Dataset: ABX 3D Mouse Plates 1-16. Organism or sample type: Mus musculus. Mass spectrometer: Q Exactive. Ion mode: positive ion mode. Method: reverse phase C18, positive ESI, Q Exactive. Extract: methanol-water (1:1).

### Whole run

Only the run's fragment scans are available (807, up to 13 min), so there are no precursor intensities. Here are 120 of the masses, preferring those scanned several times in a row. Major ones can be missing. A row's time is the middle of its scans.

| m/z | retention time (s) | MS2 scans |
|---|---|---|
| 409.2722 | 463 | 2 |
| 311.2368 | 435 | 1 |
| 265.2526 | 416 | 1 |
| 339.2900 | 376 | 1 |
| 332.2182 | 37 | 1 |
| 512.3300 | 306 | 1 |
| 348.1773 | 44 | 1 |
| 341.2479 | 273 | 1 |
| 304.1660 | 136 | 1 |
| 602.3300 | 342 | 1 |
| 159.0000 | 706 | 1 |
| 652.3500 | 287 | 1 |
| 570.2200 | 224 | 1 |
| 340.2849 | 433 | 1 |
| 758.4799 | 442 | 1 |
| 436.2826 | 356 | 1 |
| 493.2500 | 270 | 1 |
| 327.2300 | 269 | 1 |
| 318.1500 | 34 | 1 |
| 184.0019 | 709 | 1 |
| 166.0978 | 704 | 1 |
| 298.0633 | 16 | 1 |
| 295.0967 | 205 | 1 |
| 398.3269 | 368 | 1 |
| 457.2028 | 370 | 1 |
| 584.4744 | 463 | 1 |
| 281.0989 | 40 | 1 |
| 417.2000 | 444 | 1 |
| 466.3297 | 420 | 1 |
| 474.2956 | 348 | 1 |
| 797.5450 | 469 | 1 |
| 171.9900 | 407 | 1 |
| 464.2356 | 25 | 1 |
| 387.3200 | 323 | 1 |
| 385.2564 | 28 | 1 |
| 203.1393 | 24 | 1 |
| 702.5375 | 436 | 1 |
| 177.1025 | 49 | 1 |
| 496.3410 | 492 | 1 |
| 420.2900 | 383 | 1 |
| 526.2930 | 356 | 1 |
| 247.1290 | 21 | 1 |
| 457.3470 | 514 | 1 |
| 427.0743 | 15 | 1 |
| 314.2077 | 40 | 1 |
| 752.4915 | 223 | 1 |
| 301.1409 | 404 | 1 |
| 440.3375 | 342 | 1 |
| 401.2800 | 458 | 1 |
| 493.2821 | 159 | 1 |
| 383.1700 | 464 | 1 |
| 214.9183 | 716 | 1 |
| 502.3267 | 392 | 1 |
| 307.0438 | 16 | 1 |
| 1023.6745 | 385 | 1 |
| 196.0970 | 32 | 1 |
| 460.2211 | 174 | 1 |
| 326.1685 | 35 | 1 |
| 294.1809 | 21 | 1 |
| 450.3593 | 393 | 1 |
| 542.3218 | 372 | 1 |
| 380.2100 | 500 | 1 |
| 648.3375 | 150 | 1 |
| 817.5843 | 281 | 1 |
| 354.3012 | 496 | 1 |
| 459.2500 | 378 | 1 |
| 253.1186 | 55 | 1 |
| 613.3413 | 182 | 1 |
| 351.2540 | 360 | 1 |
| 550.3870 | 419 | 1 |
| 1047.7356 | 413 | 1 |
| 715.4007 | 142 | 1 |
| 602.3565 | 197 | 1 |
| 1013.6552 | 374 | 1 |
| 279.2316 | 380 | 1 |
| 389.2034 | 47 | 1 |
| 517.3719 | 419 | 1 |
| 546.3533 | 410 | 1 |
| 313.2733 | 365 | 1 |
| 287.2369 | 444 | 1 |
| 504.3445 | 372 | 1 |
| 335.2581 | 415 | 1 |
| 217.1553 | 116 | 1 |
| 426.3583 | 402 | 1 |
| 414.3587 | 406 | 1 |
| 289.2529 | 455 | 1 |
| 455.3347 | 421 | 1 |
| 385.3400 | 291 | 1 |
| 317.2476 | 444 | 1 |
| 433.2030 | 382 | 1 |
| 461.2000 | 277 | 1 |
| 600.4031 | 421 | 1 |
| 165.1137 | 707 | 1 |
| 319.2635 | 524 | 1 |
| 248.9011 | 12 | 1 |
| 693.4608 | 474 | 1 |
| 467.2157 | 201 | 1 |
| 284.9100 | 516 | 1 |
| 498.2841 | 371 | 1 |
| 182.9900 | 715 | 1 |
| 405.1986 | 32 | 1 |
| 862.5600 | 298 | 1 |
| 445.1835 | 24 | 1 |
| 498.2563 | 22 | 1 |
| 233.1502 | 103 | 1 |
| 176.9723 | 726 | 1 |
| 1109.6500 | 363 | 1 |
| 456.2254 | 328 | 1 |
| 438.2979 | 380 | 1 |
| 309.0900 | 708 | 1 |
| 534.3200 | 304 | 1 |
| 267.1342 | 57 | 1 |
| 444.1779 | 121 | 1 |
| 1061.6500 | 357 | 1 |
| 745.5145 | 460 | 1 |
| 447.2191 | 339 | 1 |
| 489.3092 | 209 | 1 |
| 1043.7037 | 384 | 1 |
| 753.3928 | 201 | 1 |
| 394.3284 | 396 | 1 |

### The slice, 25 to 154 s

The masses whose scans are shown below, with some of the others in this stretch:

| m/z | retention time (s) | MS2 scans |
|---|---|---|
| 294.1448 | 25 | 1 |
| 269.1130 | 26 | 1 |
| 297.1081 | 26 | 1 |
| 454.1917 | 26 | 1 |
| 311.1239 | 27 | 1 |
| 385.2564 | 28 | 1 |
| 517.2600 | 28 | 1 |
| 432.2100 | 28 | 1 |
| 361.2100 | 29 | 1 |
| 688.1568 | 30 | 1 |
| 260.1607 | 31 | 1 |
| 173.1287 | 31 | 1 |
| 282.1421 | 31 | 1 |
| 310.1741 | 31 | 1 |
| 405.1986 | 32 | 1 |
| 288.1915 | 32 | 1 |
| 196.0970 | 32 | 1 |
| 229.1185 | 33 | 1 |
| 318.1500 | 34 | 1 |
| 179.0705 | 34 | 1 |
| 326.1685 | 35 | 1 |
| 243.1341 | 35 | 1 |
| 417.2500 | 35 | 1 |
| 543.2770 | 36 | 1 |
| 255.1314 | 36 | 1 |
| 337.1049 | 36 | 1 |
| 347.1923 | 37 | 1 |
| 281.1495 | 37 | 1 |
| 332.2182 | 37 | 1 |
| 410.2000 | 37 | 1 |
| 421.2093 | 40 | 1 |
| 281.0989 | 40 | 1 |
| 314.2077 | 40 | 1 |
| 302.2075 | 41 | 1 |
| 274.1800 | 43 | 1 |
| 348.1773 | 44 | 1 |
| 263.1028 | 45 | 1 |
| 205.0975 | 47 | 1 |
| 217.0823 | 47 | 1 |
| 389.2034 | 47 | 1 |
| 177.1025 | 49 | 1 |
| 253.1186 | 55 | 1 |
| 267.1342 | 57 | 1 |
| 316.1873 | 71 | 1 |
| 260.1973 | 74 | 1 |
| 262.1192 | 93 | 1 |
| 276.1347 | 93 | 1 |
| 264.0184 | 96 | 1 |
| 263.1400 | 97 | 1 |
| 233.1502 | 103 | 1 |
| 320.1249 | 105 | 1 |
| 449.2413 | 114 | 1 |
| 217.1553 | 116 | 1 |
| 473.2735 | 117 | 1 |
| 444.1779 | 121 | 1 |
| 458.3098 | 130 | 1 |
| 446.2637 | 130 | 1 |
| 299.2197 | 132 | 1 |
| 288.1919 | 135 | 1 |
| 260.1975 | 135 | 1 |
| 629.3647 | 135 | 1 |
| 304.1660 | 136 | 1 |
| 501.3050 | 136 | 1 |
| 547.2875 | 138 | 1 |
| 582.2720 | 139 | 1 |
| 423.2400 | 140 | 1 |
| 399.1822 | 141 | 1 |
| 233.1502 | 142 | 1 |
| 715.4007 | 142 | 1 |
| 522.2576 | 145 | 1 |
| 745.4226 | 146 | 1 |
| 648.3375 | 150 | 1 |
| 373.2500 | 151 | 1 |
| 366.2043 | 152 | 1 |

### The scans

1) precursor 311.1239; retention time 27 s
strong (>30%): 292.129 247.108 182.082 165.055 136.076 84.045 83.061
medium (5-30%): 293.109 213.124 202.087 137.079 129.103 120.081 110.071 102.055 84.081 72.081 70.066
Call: Neutral formula C14H18N2O6 ([M+H]+); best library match alpha-Glutamyl-Tyrosine, SMILES NC(CCC(=O)O)C(=O)NC(Cc1ccc(O)cc1)C(=O)O.
Fragment ions: 247.108 C13H15N2O3+ loss of CH2O2 + H2O; 213.124 C10H17N2O3+ loss of C4H2O3; 202.087 C12H12NO2+; 182.082 C9H12NO3+ (*NC(Cc1ccc(O)cc1)C(=O)O); 165.055 C9H9O3+ (*C(Cc1ccc(O)cc1)C(=O)O); 136.076 C8H10NO+ tyrosine immonium; 129.103 C6H13N2O+; 120.081 C8H10N+ phenylalanine immonium; 102.055 C4H8NO2+ (*C(N)CCC(=O)O); 84.081 C5H10N+; 84.045 C4H6NO+; 83.061 C4H7N2+

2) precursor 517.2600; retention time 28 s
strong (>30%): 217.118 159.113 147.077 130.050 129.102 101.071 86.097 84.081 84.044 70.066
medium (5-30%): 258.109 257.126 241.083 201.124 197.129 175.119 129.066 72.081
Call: The ion is C21H37N6O9+. Class: Polypeptides.
Fragment ions: 258.109 C10H16N3O5+; 257.126 C10H17N4O4+; 241.083 C10H13N2O5+; 217.118 C9H17N2O4+; 201.124 C9H17N2O3+; 197.129 C10H17N2O2+; 175.119 C6H15N4O2+; 159.113 C7H15N2O2+; 147.077 C5H11N2O3+; 130.050 C5H8NO3+; 129.102 C6H13N2O+; 129.066 C5H9N2O2+; 101.071 C4H9N2O+; 86.097 C5H12N+; 84.081 C5H10N+; 84.044 C4H6NO+; 72.081 C4H10N+; 70.066 C4H8N+

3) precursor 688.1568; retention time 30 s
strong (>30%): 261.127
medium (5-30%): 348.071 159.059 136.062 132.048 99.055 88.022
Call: C21H35N7O13P2S, seen as [M+H]+; assigned to 3'-Dephosphocoenzyme A, CC(C)(COP(=O)(O)OP(=O)(O)OCC1OC(n2cnc3c(N)ncnc32)C(O)C1O)C(O)C(=O)NCCC(=O)NCCS. Class: Purine nucleotides.
Fragment ions: 159.059 C6H11N2OS+; 136.062 C5H6N5+ protonated adenine; 132.048 C5H10NOS+ (*CCC(=O)NCCS); 99.055 C4H7N2O+; 88.022 C3H6NS+
Ranked candidates for C21H35N7O13P2S [M+H]+: 3'-Dephosphocoenzyme A, CC(C)(COP(=O)(O)OP(=O)(O)OCC1OC(n2cnc3c(N)ncnc32)C(O)C1O)C(O)C(=O)NCCC(=O)NCCS (0.99); not listed (0.01)

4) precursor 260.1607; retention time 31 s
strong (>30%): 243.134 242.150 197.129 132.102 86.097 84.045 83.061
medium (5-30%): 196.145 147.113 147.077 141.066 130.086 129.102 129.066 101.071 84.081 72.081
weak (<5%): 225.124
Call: Likely formula C11H21N3O4 ([M+H]+, ion C11H22N3O4+). Class: Carboxylic acids and derivatives.
Fragment ions: 243.134 C11H19N2O4+ loss of NH3; 242.150 C11H20N3O3+ loss of H2O; 225.124 C11H17N2O3+ loss of H2O + NH3; 197.129 C10H17N2O2+ loss of CH5NO2; 196.145 C10H18N3O+ loss of CH2O2 + H2O; 147.113 C6H15N2O2+; 147.077 C5H11N2O3+; 141.066 C6H9N2O2+; 132.102 C6H14NO2+; 130.086 C6H12NO2+; 129.102 C6H13N2O+; 129.066 C5H9N2O2+; 101.071 C4H9N2O+; 86.097 C5H12N+; 84.081 C5H10N+; 84.045 C4H6NO+; 83.061 C4H7N2+; 72.081 C4H10N+
Ranked candidates for C11H21N3O4 [M+H]+: Gln-Ile, CCC(C)C(NC(=O)C(N)CCC(N)=O)C(=O)O (0.10); Gln-Leu, CC(C)CC(NC(=O)C(N)CCC(N)=O)C(=O)O (0.06); not listed (0.84)

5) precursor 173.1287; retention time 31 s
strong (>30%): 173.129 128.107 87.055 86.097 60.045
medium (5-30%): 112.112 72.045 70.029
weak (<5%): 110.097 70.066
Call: The ion is C8H17N2O2+. Possibly formed in the source.
Fragment ions: 173.129 precursor; 128.107 C7H14NO+ loss of CH3NO; 112.112 C7H14N+ loss of CH3NO2; 110.097 C7H12N+ loss of CH5NO2; 87.055 C3H7N2O+ loss of C5H10O; 86.097 C5H12N+ loss of C3H5NO2; 72.045 C3H6NO+; 70.066 C4H8N+; 70.029 C3H4NO+; 60.045 C2H6NO+

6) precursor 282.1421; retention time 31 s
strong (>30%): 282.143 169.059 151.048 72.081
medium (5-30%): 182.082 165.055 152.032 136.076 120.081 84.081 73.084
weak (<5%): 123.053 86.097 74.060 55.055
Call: Appears at about the same time as scan 4, and the two masses fit one molecule, C11H21N3O4, as [M+H]+ there and [M+Na]+ here. So this ion is probably C11H21N3NaO4+.
Fragment ions: 282.143 precursor; 182.082 C9H12NO3+; 169.059 C5H10N2NaO3+; 165.055 C9H9O3+; 152.032 C5H7NNaO3+; 151.048 C5H8N2NaO2+; 136.076 C8H10NO+; 123.053 C4H8N2NaO+; 120.081 C8H10N+; 86.097 C5H12N+; 84.081 C5H10N+; 74.060 C3H8NO+; 72.081 C4H10N+; 55.055 C4H7+

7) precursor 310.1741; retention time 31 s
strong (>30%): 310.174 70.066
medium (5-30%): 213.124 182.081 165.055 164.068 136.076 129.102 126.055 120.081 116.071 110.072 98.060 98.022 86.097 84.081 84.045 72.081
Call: The ion is C13H25N3NaO4+. Possibly formed in the source.
Fragment ions: 310.174 precursor; 213.124 C10H17N2O3+ loss of C3H8NNaO; 182.081 C9H12NO3+; 165.055 C9H9O3+; 164.068 C7H11NNaO2+; 136.076 C8H10NO+; 129.102 C6H13N2O+; 126.055 C6H8NO2+; 120.081 C8H10N+; 116.071 C5H10NO2+; 110.072 C5H8N3+; 98.060 C5H8NO+; 98.022 C2H5NNaO2+; 86.097 C5H12N+; 84.081 C5H10N+; 84.045 C4H6NO+; 72.081 C4H10N+; 70.066 C4H8N+

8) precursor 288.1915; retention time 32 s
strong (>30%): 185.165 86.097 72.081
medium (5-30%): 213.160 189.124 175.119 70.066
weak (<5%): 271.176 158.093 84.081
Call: Tentatively Ile-Val-Gly, CCC(C)C(N)C(=O)NC(C(=O)NCC(=O)O)C(C)C or a related isomer (C13H25N3O4, [M+H]+).
Fragment ions: 213.160 C11H21N2O2+ loss of C2H5NO2; 189.124 C8H17N2O3+ loss of C5H9NO; 185.165 C10H21N2O+; 158.093 C6H12N3O2+; 86.097 C5H12N+; 84.081 C5H10N+; 72.081 C4H10N+; 70.066 C4H8N+
Ranked candidates for C13H25N3O4 [M+H]+: Ile-Val-Gly, CCC(C)C(N)C(=O)NC(C(=O)NCC(=O)O)C(C)C (0.43); Val-Ile-Gly, CCC(C)C(NC(=O)C(N)C(C)C)C(=O)NCC(=O)O (0.04); not listed (0.53)

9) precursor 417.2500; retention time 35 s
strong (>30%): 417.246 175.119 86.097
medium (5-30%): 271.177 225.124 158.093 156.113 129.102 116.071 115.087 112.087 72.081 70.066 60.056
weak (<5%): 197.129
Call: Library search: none. Formula candidates: C22H33N4O4+ 0.82. If right, neutral C22H32N4O4, [M+H]+. Under C22H33N4O4+: assigned product ions: 271.177 C12H23N4O3+, 225.124 C11H17N2O3+, 197.129 C10H17N2O2+, 175.119 C6H15N4O2+, 158.093 C6H12N3O2+, 156.113 C7H14N3O+, 129.102 C6H13N2O+, 116.071 C5H10NO2+, 115.087 C5H11N2O+, 112.087 C5H10N3+, 86.097 C5H12N+, 72.081 C4H10N+, 70.066 C4H8N+.

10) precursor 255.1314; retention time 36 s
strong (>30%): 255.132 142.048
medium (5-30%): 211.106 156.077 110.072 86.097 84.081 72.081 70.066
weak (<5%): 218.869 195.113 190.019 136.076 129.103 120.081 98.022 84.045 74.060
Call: Tentative composition C10H20N2NaO4+.
Fragment ions: 255.132 precursor; 211.106 C8H16N2NaO3+ loss of C2H4O; 195.113 C10H15N2O2+; 142.048 C4H9NNaO3+; 136.076 C8H10NO+; 129.103 C6H13N2O+; 120.081 C8H10N+; 98.022 C2H5NNaO2+; 86.097 C5H12N+; 84.081 C5H10N+; 84.045 C4H6NO+; 74.060 C3H8NO+; 72.081 C4H10N+; 70.066 C4H8N+
Ranked candidates for C10H20N2O4 [M+Na]+: Threonylleucine, CC(C)CC(NC(=O)C(N)C(C)O)C(=O)O (0.07); Thr-Ile, CCC(C)C(NC(=O)C(N)C(C)O)C(=O)O (0.03); not listed (0.90)

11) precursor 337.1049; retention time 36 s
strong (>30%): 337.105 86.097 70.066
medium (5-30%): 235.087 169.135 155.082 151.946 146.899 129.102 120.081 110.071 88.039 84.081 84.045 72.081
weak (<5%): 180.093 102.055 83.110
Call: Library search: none. Formula candidates: C16H13N6O3+ 0.24. Fragments with one fitting formula: 155.082 C7H11N2O2+, 129.102 C6H13N2O+, 120.081 C8H10N+, 110.071 C5H8N3+, 102.055 C4H8NO2+, 88.039 C3H6NO2+, 86.097 C5H12N+, 84.081 C5H10N+, 84.045 C4H6NO+, 72.081 C4H10N+, 70.066 C4H8N+. Commonly read as 86.097 (leucine or isoleucine immonium), 84.081 (lysine or pipecolate immonium), 70.066 (proline immonium), though other structures fit.

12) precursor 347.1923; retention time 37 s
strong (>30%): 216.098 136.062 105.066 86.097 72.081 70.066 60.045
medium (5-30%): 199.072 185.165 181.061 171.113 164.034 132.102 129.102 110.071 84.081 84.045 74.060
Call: Likely formula C14H26N4O6 ([M+H]+, ion C14H27N4O6+). This scan alone may not settle the call.
Fragment ions: 216.098 C8H14N3O4+; 199.072 C8H11N2O4+; 185.165 C10H21N2O+; 181.061 C8H9N2O3+; 171.113 C8H15N2O2+; 164.034 C8H6NO3+; 132.102 C6H14NO2+; 129.102 C6H13N2O+; 110.071 C5H8N3+; 105.066 C3H9N2O2+; 86.097 C5H12N+; 84.081 C5H10N+; 84.045 C4H6NO+; 74.060 C3H8NO+; 72.081 C4H10N+; 70.066 C4H8N+; 60.045 C2H6NO+

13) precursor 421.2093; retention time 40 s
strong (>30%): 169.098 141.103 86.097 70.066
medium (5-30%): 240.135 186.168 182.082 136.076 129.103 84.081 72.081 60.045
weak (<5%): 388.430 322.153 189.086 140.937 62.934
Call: Likely formula C20H28N4O6 ([M+H]+, ion C20H29N4O6+).
Fragment ions: 240.135 C11H18N3O3+; 182.082 C9H12NO3+; 169.098 C8H13N2O2+; 141.103 C7H13N2O+; 136.076 C8H10NO+; 129.103 C6H13N2O+; 86.097 C5H12N+; 84.081 C5H10N+; 72.081 C4H10N+; 70.066 C4H8N+; 60.045 C2H6NO+
Ranked candidates for C20H28N4O6 [M+H]+: CC(NC(=O)C(C)NC(=O)C1CCCN1)C(=O)NC(Cc1ccc(O)cc1)C(=O)O (in silico) (0.22); not listed (0.78)

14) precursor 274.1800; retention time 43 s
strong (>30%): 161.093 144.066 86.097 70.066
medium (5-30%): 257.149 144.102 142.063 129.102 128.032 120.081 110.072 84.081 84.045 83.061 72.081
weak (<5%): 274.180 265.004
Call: Tentative composition C17H24NO2+.
Fragment ions: 274.180 precursor; 144.102 C7H14NO2+; 120.081 C8H10N+; 86.097 C5H12N+; 84.081 C5H10N+; 84.045 C4H6NO+; 72.081 C4H10N+; 70.066 C4H8N+

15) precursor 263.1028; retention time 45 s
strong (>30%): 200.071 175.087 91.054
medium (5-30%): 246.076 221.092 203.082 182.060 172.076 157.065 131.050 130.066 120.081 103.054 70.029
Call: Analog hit: Aspartame | COC(=O)C(Cc1ccccc1)NC(=O)C(N)CC(=O)O | [M+H-H2O]+ | delta -14.0157 | -CH2. That gives C13H15N2O4+. The link is tentative.
Fragment ions: 246.076 C13H12NO4+ loss of NH3; 221.092 C11H13N2O3+ loss of C2H2O; 203.082 C11H11N2O2+ loss of C2H4O2; 200.071 C12H10NO2+ loss of CH5NO2; 182.060 C12H8NO+; 175.087 C10H11N2O+ loss of C3H4O3; 172.076 C11H10NO+ loss of C2H5NO3; 157.065 C11H9O+; 131.050 C9H7O+; 130.066 C9H8N+; 120.081 C8H10N+; 103.054 C8H7+; 91.054 C7H7+; 70.029 C3H4NO+

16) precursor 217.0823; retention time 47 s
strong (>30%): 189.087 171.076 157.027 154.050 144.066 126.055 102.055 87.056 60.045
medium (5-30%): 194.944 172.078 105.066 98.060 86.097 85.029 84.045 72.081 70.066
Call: The ion is C8H13N2O5+.
Fragment ions: 189.087 C7H13N2O4+ loss of CO; 171.076 C7H11N2O3+ loss of CH2O2; 154.050 C7H8NO3+ loss of CH5NO2; 144.066 C6H10NO3+ loss of C2H3NO2; 126.055 C6H8NO2+ loss of C2H5NO3; 105.066 C3H9N2O2+; 102.055 C4H8NO2+; 98.060 C5H8NO+; 87.056 C3H7N2O+; 86.097 C5H12N+; 85.029 C4H5O2+; 84.045 C4H6NO+; 72.081 C4H10N+; 70.066 C4H8N+; 60.045 C2H6NO+

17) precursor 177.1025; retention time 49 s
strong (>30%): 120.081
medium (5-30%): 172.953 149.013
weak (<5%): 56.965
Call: Tentative composition C10H13N2O+.
Fragment ions: 120.081 C8H10N+ loss of C2H3NO

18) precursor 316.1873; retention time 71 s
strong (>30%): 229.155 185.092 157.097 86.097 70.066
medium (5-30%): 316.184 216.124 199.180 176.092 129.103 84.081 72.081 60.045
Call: Likely formula C14H25N3O5 ([M+H]+, ion C14H26N3O5+).
Fragment ions: 316.184 precursor; 229.155 C11H21N2O3+ loss of C3H5NO2; 216.124 C10H18NO4+; 185.092 C8H13N2O3+; 176.092 C7H14NO4+; 157.097 C7H13N2O2+; 129.103 C6H13N2O+; 86.097 C5H12N+; 84.081 C5H10N+; 72.081 C4H10N+; 70.066 C4H8N+; 60.045 C2H6NO+
Ranked candidates for C14H25N3O5 [M+H]+: Ser-Pro-Ile, CCC(C)C(NC(=O)C1CCCN1C(=O)C(N)CO)C(=O)O (0.50); Ser-Pro-Leu, CC(C)CC(NC(=O)C1CCCN1C(=O)C(N)CO)C(=O)O (0.10); not listed (0.40)

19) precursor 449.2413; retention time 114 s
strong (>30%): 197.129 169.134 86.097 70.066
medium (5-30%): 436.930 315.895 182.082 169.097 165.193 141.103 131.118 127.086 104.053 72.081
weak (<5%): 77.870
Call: Likely formula C22H32N4O6 ([M+H]+, ion C22H33N4O6+).
Fragment ions: 197.129 C10H17N2O2+; 182.082 C9H12NO3+; 169.134 C9H17N2O+; 169.097 C8H13N2O2+; 141.103 C7H13N2O+; 131.118 C6H15N2O+; 127.086 C6H11N2O+; 86.097 C5H12N+; 72.081 C4H10N+; 70.066 C4H8N+
Ranked candidates for C22H32N4O6 [M+H]+: CC(NC(=O)C(NC(=O)C1CCCN1)C(C)C)C(=O)NC(Cc1ccc(O)cc1)C(=O)O (in silico) (0.22); not listed (0.78)

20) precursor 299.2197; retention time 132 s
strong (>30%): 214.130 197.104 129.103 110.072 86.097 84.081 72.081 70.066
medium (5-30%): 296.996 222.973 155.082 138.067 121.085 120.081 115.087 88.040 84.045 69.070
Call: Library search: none. No confident formula. Fragments with one fitting formula: 138.067 C6H8N3O+, 120.081 C8H10N+, 110.072 C5H8N3+, 88.040 C3H6NO2+, 86.097 C5H12N+, 84.081 C5H10N+, 84.045 C4H6NO+, 72.081 C4H10N+, 70.066 C4H8N+, 69.070 C5H9+. Commonly read as 120.081 (phenylalanine immonium), 110.072 (histidine immonium), 86.097 (leucine or isoleucine immonium), though other structures fit.

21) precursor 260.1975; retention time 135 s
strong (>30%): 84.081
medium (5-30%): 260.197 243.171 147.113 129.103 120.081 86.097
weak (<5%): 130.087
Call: [M+H]+, C12H25N3O3, CC(C)CC(NC(=O)C(N)CCCCN)C(=O)O, H-Lys-Leu-OH [level 2] Could also be Lysyl-Isoleucine (CCC(C)C(NC(=O)C(N)CCCCN)C(=O)O).
Fragment ions: 260.197 precursor; 243.171 C12H23N2O3+ loss of NH3; 147.113 C6H15N2O2+; 130.087 C6H12NO2+; 129.103 C6H13N2O+; 86.097 C5H12N+; 84.081 C5H10N+

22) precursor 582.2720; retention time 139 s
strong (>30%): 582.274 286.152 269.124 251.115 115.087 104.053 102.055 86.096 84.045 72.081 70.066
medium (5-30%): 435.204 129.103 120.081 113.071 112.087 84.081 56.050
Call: Likely formula C25H39N7O7S ([M+H]+, ion C25H40N7O7S+). Class: Polypeptides.
Fragment ions: 582.274 precursor; 286.152 C11H20N5O4+; 269.124 C11H17N4O4+; 251.115 C11H15N4O3+; 129.103 C6H13N2O+; 120.081 C8H10N+; 115.087 C5H11N2O+; 113.071 C5H9N2O+; 112.087 C5H10N3+; 104.053 C4H10NS+; 102.055 C4H8NO2+; 86.096 C5H12N+; 84.081 C5H10N+; 84.045 C4H6NO+; 72.081 C4H10N+; 70.066 C4H8N+; 56.050 C3H6N+
Ranked candidates for C25H39N7O7S [M+H]+: CSCCC(NC(=O)C(CCCNC(=N)N)NC(=O)C(N)CCC(=O)O)C(=O)NC(Cc1ccccc1)C(=O)O (in silico) (0.23); not listed (0.77)

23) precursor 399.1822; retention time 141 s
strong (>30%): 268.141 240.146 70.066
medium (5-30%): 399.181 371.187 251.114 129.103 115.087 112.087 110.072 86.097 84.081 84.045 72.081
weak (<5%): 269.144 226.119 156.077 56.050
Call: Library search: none. No confident formula. Precursor loses CO to 371.187. Fragments with one fitting formula: 129.103 C6H13N2O+, 115.087 C5H11N2O+, 112.087 C5H10N3+, 110.072 C5H8N3+, 86.097 C5H12N+, 84.081 C5H10N+, 84.045 C4H6NO+, 72.081 C4H10N+, 70.066 C4H8N+. Commonly read as 86.097 (leucine or isoleucine immonium), 70.066 (proline immonium), though other structures fit.

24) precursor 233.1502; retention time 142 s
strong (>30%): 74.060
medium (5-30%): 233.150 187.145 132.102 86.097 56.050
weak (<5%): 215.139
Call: Likely formula C10H20N2O4 ([M+H]+, ion C10H21N2O4+).
Fragment ions: 233.150 precursor; 215.139 C10H19N2O3+ loss of H2O; 187.145 C9H19N2O2+ loss of CH2O2; 132.102 C6H14NO2+; 86.097 C5H12N+; 74.060 C3H8NO+; 56.050 C3H6N+

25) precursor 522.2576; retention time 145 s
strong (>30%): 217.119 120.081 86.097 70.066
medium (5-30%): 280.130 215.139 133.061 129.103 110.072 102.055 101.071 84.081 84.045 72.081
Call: The ion is C24H36N5O8+. Class: Polypeptides.
Fragment ions: 280.130 C13H18N3O4+; 217.119 C9H17N2O4+; 215.139 C10H19N2O3+; 133.061 C4H9N2O3+; 129.103 C6H13N2O+; 120.081 C8H10N+; 110.072 C5H8N3+; 102.055 C4H8NO2+; 101.071 C4H9N2O+; 86.097 C5H12N+; 84.081 C5H10N+; 84.045 C4H6NO+; 72.081 C4H10N+; 70.066 C4H8N+

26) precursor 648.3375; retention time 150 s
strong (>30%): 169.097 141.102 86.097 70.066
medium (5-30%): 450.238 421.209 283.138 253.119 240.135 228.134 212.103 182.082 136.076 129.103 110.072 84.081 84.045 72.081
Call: Likely formula C30H45N7O9 ([M+H]+, ion C30H46N7O9+).
Fragment ions: 421.209 C20H29N4O6+; 253.119 C12H17N2O4+; 240.135 C11H18N3O3+; 228.134 C10H18N3O3+; 212.103 C9H14N3O3+; 182.082 C9H12NO3+; 169.097 C8H13N2O2+; 141.102 C7H13N2O+; 136.076 C8H10NO+; 129.103 C6H13N2O+; 110.072 C5H8N3+; 86.097 C5H12N+; 84.081 C5H10N+; 84.045 C4H6NO+; 72.081 C4H10N+; 70.066 C4H8N+
Ranked candidates for C30H45N7O9 [M+H]+: CC(C)CC(N)C(=O)NC(CC(N)=O)C(=O)N1CCCC1C(=O)NC(C)C(=O)NC(C)C(=O)NC(Cc1ccc(O)cc1)C(=O)O (in silico) (0.15); not listed (0.85)

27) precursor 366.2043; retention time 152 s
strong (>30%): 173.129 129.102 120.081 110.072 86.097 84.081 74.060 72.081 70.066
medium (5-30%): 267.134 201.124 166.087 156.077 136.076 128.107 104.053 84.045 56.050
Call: Tentatively Ser-Ile-Phe, CCC(C)C(NC(=O)C(N)CO)C(=O)NC(Cc1ccccc1)C(=O)O or a related isomer (C18H27N3O5, [M+H]+).
Fragment ions: 267.134 C13H19N2O4+ loss of C5H9NO; 201.124 C9H17N2O3+; 173.129 C8H17N2O2+; 166.087 C9H12NO2+; 156.077 C6H10N3O2+; 136.076 C8H10NO+; 129.102 C6H13N2O+; 128.107 C7H14NO+; 120.081 C8H10N+; 110.072 C5H8N3+; 86.097 C5H12N+; 84.081 C5H10N+; 84.045 C4H6NO+; 74.060 C3H8NO+; 72.081 C4H10N+; 70.066 C4H8N+; 56.050 C3H6N+

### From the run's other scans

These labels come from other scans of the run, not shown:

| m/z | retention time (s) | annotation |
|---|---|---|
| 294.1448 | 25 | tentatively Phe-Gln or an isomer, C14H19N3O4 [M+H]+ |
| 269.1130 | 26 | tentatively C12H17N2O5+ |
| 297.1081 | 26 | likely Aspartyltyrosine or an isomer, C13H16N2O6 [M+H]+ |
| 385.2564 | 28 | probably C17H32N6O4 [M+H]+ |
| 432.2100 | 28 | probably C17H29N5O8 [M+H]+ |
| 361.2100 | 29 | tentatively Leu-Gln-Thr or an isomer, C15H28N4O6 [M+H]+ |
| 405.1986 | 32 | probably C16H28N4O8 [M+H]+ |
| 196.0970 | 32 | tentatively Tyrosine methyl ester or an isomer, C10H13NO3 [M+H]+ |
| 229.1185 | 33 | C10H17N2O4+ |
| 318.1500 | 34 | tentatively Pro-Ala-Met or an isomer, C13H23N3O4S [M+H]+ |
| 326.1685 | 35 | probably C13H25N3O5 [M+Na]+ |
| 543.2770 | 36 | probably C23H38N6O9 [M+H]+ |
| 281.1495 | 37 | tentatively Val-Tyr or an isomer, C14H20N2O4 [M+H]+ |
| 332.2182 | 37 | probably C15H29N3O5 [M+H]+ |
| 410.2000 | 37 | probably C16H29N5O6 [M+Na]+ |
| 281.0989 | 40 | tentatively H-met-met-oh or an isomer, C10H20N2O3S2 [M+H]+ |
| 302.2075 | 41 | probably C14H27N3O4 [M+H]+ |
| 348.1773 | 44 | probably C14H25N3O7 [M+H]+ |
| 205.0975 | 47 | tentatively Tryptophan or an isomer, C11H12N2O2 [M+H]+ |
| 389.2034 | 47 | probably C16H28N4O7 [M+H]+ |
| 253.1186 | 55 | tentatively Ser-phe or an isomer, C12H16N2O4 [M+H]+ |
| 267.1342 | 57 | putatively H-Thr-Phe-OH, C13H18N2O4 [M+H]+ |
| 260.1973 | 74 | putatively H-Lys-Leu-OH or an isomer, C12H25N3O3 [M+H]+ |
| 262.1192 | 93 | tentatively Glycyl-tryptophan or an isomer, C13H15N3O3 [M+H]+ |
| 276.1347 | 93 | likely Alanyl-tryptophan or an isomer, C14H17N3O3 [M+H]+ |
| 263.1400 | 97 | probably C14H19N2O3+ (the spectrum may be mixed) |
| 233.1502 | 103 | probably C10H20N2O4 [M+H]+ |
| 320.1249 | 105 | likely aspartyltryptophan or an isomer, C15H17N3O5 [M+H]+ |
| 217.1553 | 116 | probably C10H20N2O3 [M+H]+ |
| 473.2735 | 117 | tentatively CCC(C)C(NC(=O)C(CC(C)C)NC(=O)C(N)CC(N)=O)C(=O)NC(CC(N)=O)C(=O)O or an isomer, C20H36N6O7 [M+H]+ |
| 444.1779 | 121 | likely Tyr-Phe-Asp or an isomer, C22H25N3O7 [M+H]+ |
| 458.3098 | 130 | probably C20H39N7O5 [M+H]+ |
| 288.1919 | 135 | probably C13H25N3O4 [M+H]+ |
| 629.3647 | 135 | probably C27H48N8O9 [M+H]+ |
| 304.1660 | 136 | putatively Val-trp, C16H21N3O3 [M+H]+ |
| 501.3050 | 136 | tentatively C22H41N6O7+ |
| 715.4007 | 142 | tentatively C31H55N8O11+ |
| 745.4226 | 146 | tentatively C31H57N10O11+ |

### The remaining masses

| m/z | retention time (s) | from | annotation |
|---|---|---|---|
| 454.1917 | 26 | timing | probably [M+Na]+ of the molecule that gives 432.2100 (C17H29N5O8) |
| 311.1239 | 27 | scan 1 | putatively alpha-Glutamyl-Tyrosine, C14H18N2O6 [M+H]+ |
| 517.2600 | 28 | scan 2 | C21H37N6O9+ |
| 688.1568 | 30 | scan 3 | 3'-Dephosphocoenzyme A, C21H35N7O13P2S [M+H]+ |
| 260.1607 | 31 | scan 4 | probably C11H21N3O4 [M+H]+ |
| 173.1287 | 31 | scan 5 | C8H17N2O2+ |
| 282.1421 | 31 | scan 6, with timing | probably [M+Na]+ of the molecule that gives 260.1607 (C11H21N3O4) |
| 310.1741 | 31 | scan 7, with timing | probably [M+Na]+ of the molecule that gives 288.1915 (tentatively Ile-Val-Gly or an isomer) |
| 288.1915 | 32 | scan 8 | tentatively Ile-Val-Gly or an isomer, C13H25N3O4 [M+H]+ |
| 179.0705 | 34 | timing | probably [M+H-NH3]+ of the molecule that gives 196.0970 (tentatively Tyrosine methyl ester or an isomer) |
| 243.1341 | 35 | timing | probably [M+H-NH3]+ of the molecule that gives 260.1607 (C11H21N3O4) |
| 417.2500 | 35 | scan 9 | unknown |
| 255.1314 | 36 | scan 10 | tentatively C10H20N2NaO4+ |
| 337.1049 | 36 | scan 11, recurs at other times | unknown (perhaps background, or a peak's tail) |
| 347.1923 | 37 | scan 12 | probably C14H26N4O6 [M+H]+ |
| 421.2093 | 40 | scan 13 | probably C20H28N4O6 [M+H]+ |
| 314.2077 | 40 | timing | probably [M+H-H2O]+ of the molecule that gives 332.2182 (C15H29N3O5) |
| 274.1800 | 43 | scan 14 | tentatively C17H24NO2+ |
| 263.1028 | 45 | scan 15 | C13H15N2O4+ |
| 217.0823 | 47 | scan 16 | C8H13N2O5+ |
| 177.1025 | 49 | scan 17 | tentatively C10H13N2O+ |
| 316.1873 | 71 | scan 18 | probably C14H25N3O5 [M+H]+ |
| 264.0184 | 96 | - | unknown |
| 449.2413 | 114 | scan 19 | probably C22H32N4O6 [M+H]+ |
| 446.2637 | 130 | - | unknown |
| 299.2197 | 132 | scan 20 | unknown |
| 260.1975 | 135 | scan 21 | putatively H-Lys-Leu-OH or an isomer, C12H25N3O3 [M+H]+ |
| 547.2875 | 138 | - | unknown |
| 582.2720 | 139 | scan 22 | probably C25H39N7O7S [M+H]+ |
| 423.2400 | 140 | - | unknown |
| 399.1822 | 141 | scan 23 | unknown |
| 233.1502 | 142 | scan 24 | probably C10H20N2O4 [M+H]+ |
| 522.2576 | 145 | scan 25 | C24H36N5O8+ |
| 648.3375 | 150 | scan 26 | probably C30H45N7O9 [M+H]+ |
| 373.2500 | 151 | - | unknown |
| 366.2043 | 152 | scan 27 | tentatively Ser-Ile-Phe or an isomer, C18H27N3O5 [M+H]+ |

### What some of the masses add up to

- At 28 s, 2 masses probably come from one molecule, C17H29N5O8: 432.2100 [M+H]+ and 454.1917 [M+Na]+.
- At 31 s, 3 masses probably come from one molecule, C11H21N3O4: 260.1607 [M+H]+, 282.1421 [M+Na]+ and 243.1341 [M+H-NH3]+.
- At 32 s, 2 masses probably come from one molecule, tentatively Ile-Val-Gly or an isomer (C13H25N3O4): 288.1915 [M+H]+ and 310.1741 [M+Na]+.
- At 32 s, 2 masses probably come from one molecule, tentatively Tyrosine methyl ester or an isomer (C10H13NO3): 196.0970 [M+H]+ and 179.0705 [M+H-NH3]+.
- At 37 s, 2 masses probably come from one molecule, C15H29N3O5: 332.2182 [M+H]+ and 314.2077 [M+H-H2O]+.